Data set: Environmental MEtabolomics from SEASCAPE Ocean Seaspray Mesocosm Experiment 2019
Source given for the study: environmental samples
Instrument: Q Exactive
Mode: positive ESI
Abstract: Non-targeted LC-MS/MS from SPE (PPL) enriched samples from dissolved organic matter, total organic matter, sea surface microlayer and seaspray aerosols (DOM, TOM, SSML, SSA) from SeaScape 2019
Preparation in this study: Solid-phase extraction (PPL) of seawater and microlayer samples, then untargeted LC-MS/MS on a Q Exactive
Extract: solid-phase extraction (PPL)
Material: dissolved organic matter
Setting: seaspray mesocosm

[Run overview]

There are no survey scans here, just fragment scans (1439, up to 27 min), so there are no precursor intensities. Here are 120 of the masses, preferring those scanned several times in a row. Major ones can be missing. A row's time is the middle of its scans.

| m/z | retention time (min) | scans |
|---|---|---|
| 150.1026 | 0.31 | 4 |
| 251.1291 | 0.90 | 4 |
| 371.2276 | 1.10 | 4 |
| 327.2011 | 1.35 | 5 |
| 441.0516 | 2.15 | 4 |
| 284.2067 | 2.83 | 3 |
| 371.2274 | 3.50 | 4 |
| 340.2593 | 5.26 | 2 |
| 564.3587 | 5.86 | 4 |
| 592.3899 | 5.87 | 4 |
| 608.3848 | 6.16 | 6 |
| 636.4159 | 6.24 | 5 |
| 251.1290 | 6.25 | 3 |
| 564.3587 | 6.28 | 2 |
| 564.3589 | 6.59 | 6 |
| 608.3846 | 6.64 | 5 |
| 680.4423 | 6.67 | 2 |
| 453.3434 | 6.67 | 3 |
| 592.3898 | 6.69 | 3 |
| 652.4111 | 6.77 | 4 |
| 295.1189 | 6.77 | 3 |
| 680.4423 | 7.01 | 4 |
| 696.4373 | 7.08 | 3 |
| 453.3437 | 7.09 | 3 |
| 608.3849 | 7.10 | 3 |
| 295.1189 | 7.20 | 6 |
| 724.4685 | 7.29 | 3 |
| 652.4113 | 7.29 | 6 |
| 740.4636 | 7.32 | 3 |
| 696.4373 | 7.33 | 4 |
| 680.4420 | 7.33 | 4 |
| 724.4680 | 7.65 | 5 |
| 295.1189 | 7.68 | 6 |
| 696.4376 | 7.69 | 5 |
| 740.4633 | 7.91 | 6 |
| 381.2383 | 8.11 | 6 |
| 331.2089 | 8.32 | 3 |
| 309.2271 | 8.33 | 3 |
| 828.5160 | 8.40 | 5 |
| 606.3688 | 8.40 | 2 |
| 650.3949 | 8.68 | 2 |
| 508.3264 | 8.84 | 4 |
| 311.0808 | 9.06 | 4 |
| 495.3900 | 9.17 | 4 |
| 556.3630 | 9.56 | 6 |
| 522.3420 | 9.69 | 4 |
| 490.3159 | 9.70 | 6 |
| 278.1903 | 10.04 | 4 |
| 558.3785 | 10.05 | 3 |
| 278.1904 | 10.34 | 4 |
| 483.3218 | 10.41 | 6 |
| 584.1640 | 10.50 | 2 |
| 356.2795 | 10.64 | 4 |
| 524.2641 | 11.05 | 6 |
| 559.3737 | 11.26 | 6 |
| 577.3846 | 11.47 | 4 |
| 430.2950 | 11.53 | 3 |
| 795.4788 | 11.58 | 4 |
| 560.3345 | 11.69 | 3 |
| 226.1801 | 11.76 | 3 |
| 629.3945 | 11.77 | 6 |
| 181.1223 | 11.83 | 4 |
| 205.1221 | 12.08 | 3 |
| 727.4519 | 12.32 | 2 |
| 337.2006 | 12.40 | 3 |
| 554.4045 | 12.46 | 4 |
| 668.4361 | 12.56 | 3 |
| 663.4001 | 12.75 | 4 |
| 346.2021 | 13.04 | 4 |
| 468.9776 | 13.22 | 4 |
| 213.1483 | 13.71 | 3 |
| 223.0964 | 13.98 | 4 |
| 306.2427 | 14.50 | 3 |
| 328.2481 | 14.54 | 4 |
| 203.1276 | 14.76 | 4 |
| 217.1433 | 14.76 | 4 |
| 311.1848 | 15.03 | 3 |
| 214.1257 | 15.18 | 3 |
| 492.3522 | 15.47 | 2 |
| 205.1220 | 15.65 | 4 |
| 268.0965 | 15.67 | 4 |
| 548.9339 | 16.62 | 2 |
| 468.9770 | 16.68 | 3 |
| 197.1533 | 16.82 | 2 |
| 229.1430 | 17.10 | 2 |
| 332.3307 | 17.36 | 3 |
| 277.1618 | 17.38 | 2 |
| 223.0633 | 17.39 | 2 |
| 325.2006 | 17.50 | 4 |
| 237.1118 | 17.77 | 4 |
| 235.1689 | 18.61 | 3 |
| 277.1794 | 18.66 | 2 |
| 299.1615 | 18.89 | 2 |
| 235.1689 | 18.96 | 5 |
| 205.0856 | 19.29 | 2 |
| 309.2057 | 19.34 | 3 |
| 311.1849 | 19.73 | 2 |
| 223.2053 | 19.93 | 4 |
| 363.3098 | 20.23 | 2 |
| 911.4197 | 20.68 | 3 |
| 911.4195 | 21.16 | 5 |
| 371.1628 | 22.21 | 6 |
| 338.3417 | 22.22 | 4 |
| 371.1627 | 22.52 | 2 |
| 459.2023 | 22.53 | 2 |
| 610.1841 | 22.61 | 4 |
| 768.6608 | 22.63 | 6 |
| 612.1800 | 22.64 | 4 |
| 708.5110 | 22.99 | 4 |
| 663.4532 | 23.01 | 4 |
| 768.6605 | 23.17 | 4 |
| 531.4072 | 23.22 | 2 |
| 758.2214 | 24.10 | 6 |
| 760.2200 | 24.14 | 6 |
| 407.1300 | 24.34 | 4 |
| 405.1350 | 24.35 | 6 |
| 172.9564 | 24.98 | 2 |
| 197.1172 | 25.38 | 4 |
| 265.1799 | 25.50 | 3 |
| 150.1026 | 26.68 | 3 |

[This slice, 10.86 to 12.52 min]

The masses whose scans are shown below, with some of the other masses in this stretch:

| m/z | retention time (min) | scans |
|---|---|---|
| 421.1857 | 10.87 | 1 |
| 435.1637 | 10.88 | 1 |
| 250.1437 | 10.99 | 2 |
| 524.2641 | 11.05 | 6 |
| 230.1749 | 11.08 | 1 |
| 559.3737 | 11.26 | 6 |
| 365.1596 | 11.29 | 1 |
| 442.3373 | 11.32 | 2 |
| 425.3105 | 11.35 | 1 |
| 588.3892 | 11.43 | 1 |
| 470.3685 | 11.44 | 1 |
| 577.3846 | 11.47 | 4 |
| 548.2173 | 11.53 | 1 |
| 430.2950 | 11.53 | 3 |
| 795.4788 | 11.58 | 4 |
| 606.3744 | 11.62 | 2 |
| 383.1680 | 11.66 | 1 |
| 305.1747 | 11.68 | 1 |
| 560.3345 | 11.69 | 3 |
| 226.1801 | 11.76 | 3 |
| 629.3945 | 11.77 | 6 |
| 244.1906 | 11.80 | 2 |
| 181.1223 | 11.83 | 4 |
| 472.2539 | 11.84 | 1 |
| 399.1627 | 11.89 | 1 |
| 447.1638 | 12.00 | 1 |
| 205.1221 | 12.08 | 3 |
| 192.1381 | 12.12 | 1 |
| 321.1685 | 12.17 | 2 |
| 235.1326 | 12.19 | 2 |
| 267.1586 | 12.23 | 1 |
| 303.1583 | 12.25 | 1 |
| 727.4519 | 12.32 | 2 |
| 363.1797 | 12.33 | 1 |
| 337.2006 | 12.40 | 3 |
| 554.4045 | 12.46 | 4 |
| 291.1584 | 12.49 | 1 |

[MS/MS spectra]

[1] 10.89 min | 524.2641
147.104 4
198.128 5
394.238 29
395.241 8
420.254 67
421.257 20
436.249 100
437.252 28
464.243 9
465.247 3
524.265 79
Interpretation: Best ion formula, uncertain: C30H38NO7+. Estimated probability 0.69.
Peak assignments:
198.128: C14H16N+
394.238: C25H32NO3+ loss of C5H6O4
420.254: C27H34NO3+ loss of C3H4O4
436.249: C27H34NO4+ loss of C3H4O3
464.243: C28H34NO5+ loss of C2H4O2
524.265: C30H38NO7+ (precursor)

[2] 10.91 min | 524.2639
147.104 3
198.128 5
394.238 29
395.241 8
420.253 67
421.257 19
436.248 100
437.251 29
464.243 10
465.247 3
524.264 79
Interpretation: Best ion formula, uncertain: C30H38NO7+. Estimated probability 0.69.
Peak assignments:
198.128: C14H16N+
394.238: C25H32NO3+ loss of C5H6O4
420.253: C27H34NO3+ loss of C3H4O4
436.248: C27H34NO4+ loss of C3H4O3
464.243: C28H34NO5+ loss of C2H4O2
524.264: C30H38NO7+ (precursor)

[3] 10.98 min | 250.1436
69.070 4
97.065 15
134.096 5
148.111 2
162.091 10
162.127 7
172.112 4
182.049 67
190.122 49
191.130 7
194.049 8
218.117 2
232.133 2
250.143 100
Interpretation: Composition C14H20NO3+; not identified further. Estimated probability 1.00.
Peak assignments:
69.070: C5H9+ loss of C9H11NO3
97.065: C6H9O+ loss of C8H11NO2
134.096: C9H12N+ loss of C5H8O3
162.091: C10H12NO+ loss of C4H8O2
162.127: C11H16N+ loss of C3H4O3
172.112: C12H14N+ loss of C2H6O3
190.122: C12H16NO+ loss of C2H4O2
191.130: C12H17NO+•
250.143: C14H20NO3+ (precursor)

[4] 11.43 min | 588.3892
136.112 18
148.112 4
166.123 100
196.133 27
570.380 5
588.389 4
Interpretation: Best ion formula, uncertain: C34H54NO7+. Estimated probability 0.80.
Peak assignments:
136.112: C9H14N+
166.123: C10H16NO+
196.133: C11H18NO2+
570.380: C34H52NO6+ loss of H2O
588.389: C34H54NO7+ (precursor)

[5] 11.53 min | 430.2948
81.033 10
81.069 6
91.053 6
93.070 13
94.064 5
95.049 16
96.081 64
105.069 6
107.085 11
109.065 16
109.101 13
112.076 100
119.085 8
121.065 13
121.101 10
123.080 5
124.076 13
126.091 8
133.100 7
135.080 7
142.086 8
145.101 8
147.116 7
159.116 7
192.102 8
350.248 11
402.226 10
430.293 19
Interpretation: Composition C26H40NO4+; not identified further. Estimated probability 1.00.
Peak assignments:
81.033: C5H5O+
81.069: C6H9+
91.053: C7H7+
93.070: C7H9+
94.064: C6H8N+
95.049: C6H7O+
96.081: C6H10N+
105.069: C8H9+
107.085: C8H11+
109.065: C7H9O+
109.101: C8H13+
112.076: C6H10NO+
119.085: C9H11+
121.065: C8H9O+
121.101: C9H13+
123.080: C8H11O+
124.076: C7H10NO+
126.091: C7H12NO+
133.100: C10H13+
135.080: C9H11O+
142.086: C7H12NO2+
145.101: C11H13+
147.116: C11H15+
159.116: C12H15+
192.102: C11H14NO2+
350.248: C24H32NO+
430.293: C26H40NO4+ (precursor)

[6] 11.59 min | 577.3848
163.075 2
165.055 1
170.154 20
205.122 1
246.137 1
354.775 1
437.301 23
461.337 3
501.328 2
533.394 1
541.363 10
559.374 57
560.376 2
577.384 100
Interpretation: Best ion formula, uncertain: C32H53N2O7+. Estimated probability 0.66.
Peak assignments:
170.154: C10H20NO+
437.301: C24H41N2O5+ loss of C8H12O2
461.337: C27H45N2O4+ loss of C5H8O3
541.363: C32H49N2O5+ loss of 2 H2O
559.374: C32H51N2O6+ loss of H2O
577.384: C32H53N2O7+ (precursor)

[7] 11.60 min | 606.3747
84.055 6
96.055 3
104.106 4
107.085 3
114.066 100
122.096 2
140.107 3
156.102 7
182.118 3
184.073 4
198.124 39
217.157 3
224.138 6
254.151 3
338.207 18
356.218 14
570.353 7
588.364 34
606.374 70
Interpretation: Best ion formula, uncertain: C32H52N3O8+. Estimated probability 0.64.
Peak assignments:
84.055: C3H6N3+
114.066: C4H8N3O+
156.102: C8H14NO2+
198.124: C9H16N3O2+
224.138: C11H18N3O2+
338.207: C17H28N3O4+
356.218: C17H30N3O5+
570.353: C32H48N3O6+ loss of 2 H2O
588.364: C32H50N3O7+ loss of H2O
606.374: C32H52N3O8+ (precursor)

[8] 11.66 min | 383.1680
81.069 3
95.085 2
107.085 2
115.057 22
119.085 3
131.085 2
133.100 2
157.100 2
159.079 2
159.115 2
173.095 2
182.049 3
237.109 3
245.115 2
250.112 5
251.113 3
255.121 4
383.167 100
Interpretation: Composition C17H28NaO8+; not identified further. This ion alone may not settle the call.

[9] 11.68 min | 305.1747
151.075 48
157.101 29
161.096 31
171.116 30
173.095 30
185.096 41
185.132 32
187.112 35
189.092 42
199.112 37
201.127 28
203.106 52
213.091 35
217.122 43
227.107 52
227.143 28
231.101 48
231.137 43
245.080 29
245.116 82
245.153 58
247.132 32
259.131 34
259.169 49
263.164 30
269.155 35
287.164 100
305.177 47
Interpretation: Composition C18H25O4+; not identified further. Estimated probability 1.00.
Peak assignments:
151.075: C9H11O2+ loss of C9H14O2
157.101: C12H13+ loss of C6H12O4
161.096: C11H13O+ loss of C7H12O3
171.116: C13H15+ loss of C5H10O4
173.095: C12H13O+ loss of C6H12O3
185.096: C13H13O+ loss of C5H12O3
185.132: C14H17+ loss of C4H8O4
187.112: C13H15O+ loss of C5H10O3
189.092: C12H13O2+ loss of C6H12O2
199.112: C14H15O+ loss of C4H10O3
201.127: C14H17O+ loss of C4H8O3
203.106: C13H15O2+ loss of C5H10O2
217.122: C14H17O2+ loss of C4H8O2
227.107: C15H15O2+
227.143: C16H19O+ loss of C2H6O3
231.101: C14H15O3+ loss of C4H10O
231.137: C15H19O2+ loss of C3H6O2
245.116: C15H17O3+ loss of C3H8O
245.153: C16H21O2+ loss of C2H4O2
247.132: C15H19O3+ loss of C3H6O
259.169: C17H23O2+ loss of CH2O2
263.164: C16H23O3+ loss of C2H2O
287.164: C18H23O3+ loss of H2O
305.177: C18H25O4+ (precursor)

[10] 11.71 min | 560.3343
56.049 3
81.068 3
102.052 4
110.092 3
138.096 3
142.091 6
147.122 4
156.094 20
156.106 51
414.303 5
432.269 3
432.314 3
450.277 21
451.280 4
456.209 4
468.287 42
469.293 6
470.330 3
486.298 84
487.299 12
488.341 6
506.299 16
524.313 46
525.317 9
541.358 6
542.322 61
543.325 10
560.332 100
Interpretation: Ion C28H51NO8P+; neutral C28H50NO8P, RDBE 5; structure open.
Peak assignments:
450.277: C25H41NO4P+
468.287: C25H43NO5P+ loss of C3H8O3
486.298: C25H45NO6P+ loss of C3H6O2
524.313: C28H47NO6P+ loss of 2 H2O
542.322: C28H49NO7P+ loss of H2O
560.332: C28H51NO8P+ (precursor)

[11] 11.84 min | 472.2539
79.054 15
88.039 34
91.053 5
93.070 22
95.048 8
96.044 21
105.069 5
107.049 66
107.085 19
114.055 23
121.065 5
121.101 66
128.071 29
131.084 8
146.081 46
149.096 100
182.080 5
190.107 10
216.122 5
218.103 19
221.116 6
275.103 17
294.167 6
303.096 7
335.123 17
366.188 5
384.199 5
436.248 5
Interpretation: Best ion formula, uncertain: C23H38NO9+. Estimated probability 0.77.
Peak assignments:
79.054: C6H7+
88.039: C3H6NO2+
91.053: C7H7+
93.070: C7H9+
95.048: C6H7O+
96.044: C5H6NO+
105.069: C8H9+
107.049: C7H7O+
107.085: C8H11+
114.055: C5H8NO2+
121.065: C8H9O+
121.101: C9H13+
128.071: C6H10NO2+
131.084: C10H11+
146.081: C6H12NO3+
149.096: C10H13O+
190.107: C8H16NO4+
218.103: C9H16NO5+

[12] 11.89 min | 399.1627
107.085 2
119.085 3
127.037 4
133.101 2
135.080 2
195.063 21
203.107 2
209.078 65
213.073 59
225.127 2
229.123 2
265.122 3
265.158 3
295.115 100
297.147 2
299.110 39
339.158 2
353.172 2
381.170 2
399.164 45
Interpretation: Ion C17H28NaO9+, likely [M+Na]+ of C17H28O9; structure open. Estimated probability 0.98. Likely class: Carboxylic acids and derivatives.
Peak assignments:
195.063: C8H12NaO4+
209.078: C9H14NaO4+ loss of C8H14O5
213.073: C8H14NaO5+ loss of C9H14O4
295.115: C13H20NaO6+ loss of C4H8O3
299.110: C12H20NaO7+ loss of C5H8O2
399.164: C17H28NaO9+ (precursor)
Candidates for C17H28O9 [M+Na]+, with the chance of each:
COC(=O)CC(C)OC(=O)CC(C)OC(=O)CC(C)OC(=O)CC(C)O (in silico), p=20%
other, p=80%

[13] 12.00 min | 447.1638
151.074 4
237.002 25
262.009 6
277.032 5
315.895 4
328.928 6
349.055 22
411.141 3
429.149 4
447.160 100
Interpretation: Tentative formulas, best first: C22H24N4NaO5+, score 0.08.

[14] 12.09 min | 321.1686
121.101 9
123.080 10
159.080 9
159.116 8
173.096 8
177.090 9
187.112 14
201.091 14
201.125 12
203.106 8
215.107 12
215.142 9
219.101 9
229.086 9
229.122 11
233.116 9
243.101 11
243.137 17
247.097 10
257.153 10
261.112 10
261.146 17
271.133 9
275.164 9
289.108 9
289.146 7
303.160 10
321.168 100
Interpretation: Composition C18H25O5+; not identified further. Estimated probability 0.99.
Peak assignments:
121.101: C9H13+
123.080: C8H11O+ loss of C10H14O4
159.080: C11H11O+ loss of C7H14O4
159.116: C12H15+ loss of C6H10O5
173.096: C12H13O+ loss of C6H12O4
177.090: C11H13O2+ loss of C7H12O3
187.112: C13H15O+ loss of C5H10O4
201.091: C13H13O2+ loss of C5H12O3
203.106: C13H15O2+ loss of C5H10O3
215.107: C14H15O2+ loss of C4H10O3
215.142: C15H19O+ loss of C3H6O4
219.101: C13H15O3+ loss of C5H10O2
229.122: C15H17O2+ loss of C3H8O3
233.116: C14H17O3+ loss of C4H8O2
243.101: C15H15O3+
243.137: C16H19O2+ loss of C2H6O3
247.097: C14H15O4+ loss of C4H10O
257.153: C17H21O2+ loss of CH2O2 + H2O
261.112: C15H17O4+ loss of C3H8O
271.133: C17H19O3+
275.164: C17H23O3+ loss of CH2O2
303.160: C18H23O4+ loss of H2O
321.168: C18H25O5+ (precursor)

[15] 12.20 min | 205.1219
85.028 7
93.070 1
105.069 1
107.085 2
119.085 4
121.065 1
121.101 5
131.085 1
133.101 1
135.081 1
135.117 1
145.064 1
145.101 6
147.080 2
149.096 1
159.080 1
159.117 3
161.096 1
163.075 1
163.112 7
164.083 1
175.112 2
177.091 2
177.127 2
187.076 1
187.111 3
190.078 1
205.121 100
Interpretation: Composition C13H17O2+; not identified further. Estimated probability 1.00.
Peak assignments:
85.028: C4H5O2+ loss of C9H12
93.070: C7H9+ loss of C6H8O2
105.069: C8H9+ loss of C5H8O2
107.085: C8H11+ loss of C5H6O2
119.085: C9H11+ loss of C4H6O2
121.065: C8H9O+ loss of C5H8O
121.101: C9H13+ loss of C4H4O2
131.085: C10H11+ loss of C3H6O2
133.101: C10H13+ loss of C3H4O2
135.081: C9H11O+ loss of C4H6O
135.117: C10H15+ loss of C3H2O2
145.064: C10H9O+ loss of C3H8O
145.101: C11H13+ loss of C2H4O2
147.080: C10H11O+ loss of C3H6O
149.096: C10H13O+ loss of C3H4O
159.080: C11H11O+ loss of C2H6O
159.117: C12H15+ loss of CH2O2
161.096: C11H13O+ loss of C2H4O
163.075: C10H11O2+ loss of C3H6
163.112: C11H15O+ loss of C2H2O
164.083: C10H12O2+•
175.112: C12H15O+ loss of CH2O
177.091: C11H13O2+ loss of C2H4
177.127: C12H17O+ loss of CO
187.111: C13H15O+ loss of H2O
205.121: C13H17O2+ (precursor)

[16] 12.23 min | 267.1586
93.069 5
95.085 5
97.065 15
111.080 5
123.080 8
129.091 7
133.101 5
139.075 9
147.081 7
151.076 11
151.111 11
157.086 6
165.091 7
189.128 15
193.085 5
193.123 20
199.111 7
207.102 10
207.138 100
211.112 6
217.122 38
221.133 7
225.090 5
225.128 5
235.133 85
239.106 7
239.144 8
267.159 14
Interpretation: Ion C15H23O4+, likely [M+H]+ of C15H22O4; structure open. Estimated probability 0.81.
Peak assignments:
93.069: C7H9+ loss of C8H14O4
95.085: C7H11+ loss of C8H12O4
97.065: C6H9O+ loss of C9H14O3
111.080: C7H11O+ loss of C8H12O3
123.080: C8H11O+ loss of C7H12O3
129.091: C7H13O2+ loss of C8H10O2
133.101: C10H13+ loss of C5H10O4
139.075: C8H11O2+ loss of C7H12O2
147.081: C10H11O+ loss of C5H12O3
151.076: C9H11O2+ loss of C6H12O2
151.111: C10H15O+ loss of C5H8O3
157.086: C8H13O3+ loss of C7H10O
165.091: C10H13O2+ loss of C5H10O2
189.128: C13H17O+ loss of C2H6O3
193.085: C11H13O3+ loss of C4H10O
193.123: C12H17O2+ loss of C3H6O2
199.111: C14H15O+
207.138: C13H19O2+ loss of C2H4O2
217.122: C14H17O2+
235.133: C14H19O3+ loss of CH4O
267.159: C15H23O4+ (precursor)

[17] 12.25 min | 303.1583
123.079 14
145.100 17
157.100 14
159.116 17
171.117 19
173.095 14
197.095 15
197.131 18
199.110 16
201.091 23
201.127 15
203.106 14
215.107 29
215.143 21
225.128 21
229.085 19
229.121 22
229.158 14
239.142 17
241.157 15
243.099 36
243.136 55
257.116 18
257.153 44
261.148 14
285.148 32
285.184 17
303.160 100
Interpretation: Composition C18H23O4+; not identified further. Estimated probability 0.99.
Peak assignments:
123.079: C8H11O+ loss of C10H12O3
145.100: C11H13+ loss of C7H10O4
157.100: C12H13+ loss of C6H10O4
159.116: C12H15+ loss of C6H8O4
171.117: C13H15+ loss of C5H8O4
173.095: C12H13O+ loss of C6H10O3
201.091: C13H13O2+ loss of C5H10O2
201.127: C14H17O+ loss of C4H6O3
203.106: C13H15O2+ loss of C5H8O2
215.107: C14H15O2+ loss of C4H8O2
215.143: C15H19O+ loss of C3H4O3
225.128: C16H17O+ loss of C2H6O3
229.085: C14H13O3+ loss of C4H10O
229.121: C15H17O2+ loss of C3H6O2
229.158: C16H21O+ loss of C2H2O3
239.142: C17H19O+ loss of CH2O2 + H2O
243.136: C16H19O2+ loss of C2H4O2
257.116: C16H17O3+ loss of C2H6O
257.153: C17H21O2+ loss of CH2O2
261.148: C16H21O3+ loss of C2H2O
285.148: C18H21O3+ loss of H2O
303.160: C18H23O4+ (precursor)

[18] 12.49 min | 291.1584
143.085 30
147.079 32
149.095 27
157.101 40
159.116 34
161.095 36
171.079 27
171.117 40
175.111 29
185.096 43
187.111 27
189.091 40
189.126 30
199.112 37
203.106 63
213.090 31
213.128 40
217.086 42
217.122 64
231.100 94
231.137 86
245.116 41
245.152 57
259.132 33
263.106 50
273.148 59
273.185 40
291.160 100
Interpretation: Composition C17H23O4+; not identified further. Estimated probability 1.00.
Peak assignments:
143.085: C11H11+ loss of C6H12O4
147.079: C10H11O+ loss of C7H12O3
149.095: C10H13O+ loss of C7H10O3
157.101: C12H13+ loss of C5H10O4
159.116: C12H15+ loss of C5H8O4
161.095: C11H13O+ loss of C6H10O3
171.079: C12H11O+ loss of C5H12O3
171.117: C13H15+ loss of C4H8O4
175.111: C12H15O+ loss of C5H8O3
185.096: C13H13O+ loss of C4H10O3
187.111: C13H15O+ loss of C4H8O3
189.091: C12H13O2+ loss of C5H10O2
189.126: C13H17O+ loss of C4H6O3
199.112: C14H15O+ loss of C3H8O3
203.106: C13H15O2+ loss of C4H8O2
217.086: C13H13O3+ loss of C4H10O
217.122: C14H17O2+ loss of C3H6O2
231.137: C15H19O2+ loss of C2H4O2
245.152: C16H21O2+ loss of CH2O2
259.132: C16H19O3+ loss of CH4O
273.148: C17H21O3+ loss of H2O
291.160: C17H23O4+ (precursor)

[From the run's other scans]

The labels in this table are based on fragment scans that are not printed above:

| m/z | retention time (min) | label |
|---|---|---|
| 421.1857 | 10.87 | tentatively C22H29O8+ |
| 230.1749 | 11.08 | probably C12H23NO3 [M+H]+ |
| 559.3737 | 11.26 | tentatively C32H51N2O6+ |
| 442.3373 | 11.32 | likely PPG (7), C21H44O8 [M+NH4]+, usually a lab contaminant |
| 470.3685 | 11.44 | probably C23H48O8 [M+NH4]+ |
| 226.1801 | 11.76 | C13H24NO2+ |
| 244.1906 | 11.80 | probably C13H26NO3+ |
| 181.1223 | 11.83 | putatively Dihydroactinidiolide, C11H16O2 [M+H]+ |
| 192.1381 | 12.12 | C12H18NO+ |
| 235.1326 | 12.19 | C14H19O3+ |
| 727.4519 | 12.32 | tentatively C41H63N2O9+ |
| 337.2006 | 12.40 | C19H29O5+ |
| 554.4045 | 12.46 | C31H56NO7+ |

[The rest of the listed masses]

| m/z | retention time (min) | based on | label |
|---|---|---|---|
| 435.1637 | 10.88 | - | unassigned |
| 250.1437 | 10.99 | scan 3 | C14H20NO3+ |
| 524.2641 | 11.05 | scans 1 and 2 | tentatively C30H38NO7+ |
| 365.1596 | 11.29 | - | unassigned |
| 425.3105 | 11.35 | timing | probably [M+H]+ of the molecule that gives 442.3373 (likely PPG (7)), usually a lab contaminant |
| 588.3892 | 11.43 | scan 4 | tentatively C34H54NO7+ |
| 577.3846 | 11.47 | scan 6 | tentatively C32H53N2O7+ |
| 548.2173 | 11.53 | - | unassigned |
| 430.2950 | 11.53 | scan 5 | C26H40NO4+ |
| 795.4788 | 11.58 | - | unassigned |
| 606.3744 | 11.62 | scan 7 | tentatively C32H52N3O8+ |
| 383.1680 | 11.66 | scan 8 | probably C17H28NaO8+ |
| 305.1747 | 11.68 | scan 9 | C18H25O4+ |
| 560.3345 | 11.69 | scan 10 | C28H51NO8P+ |
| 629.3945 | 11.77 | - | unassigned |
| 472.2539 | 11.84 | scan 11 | tentatively C23H38NO9+ |
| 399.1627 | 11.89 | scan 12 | probably C17H28O9 [M+Na]+ |
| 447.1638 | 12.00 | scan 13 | unassigned |
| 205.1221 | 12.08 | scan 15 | C13H17O2+ |
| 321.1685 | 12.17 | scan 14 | C18H25O5+ |
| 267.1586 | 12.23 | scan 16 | probably C15H22O4 [M+H]+ |
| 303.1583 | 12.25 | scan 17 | C18H23O4+ |
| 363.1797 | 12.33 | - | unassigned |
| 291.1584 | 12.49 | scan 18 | C17H23O4+ |

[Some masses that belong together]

- At 11.32 min, 2 masses probably come from one molecule, likely PPG (7) (C21H44O8), usually a lab contaminant: 442.3373 [M+NH4]+ and 425.3105 [M+H]+.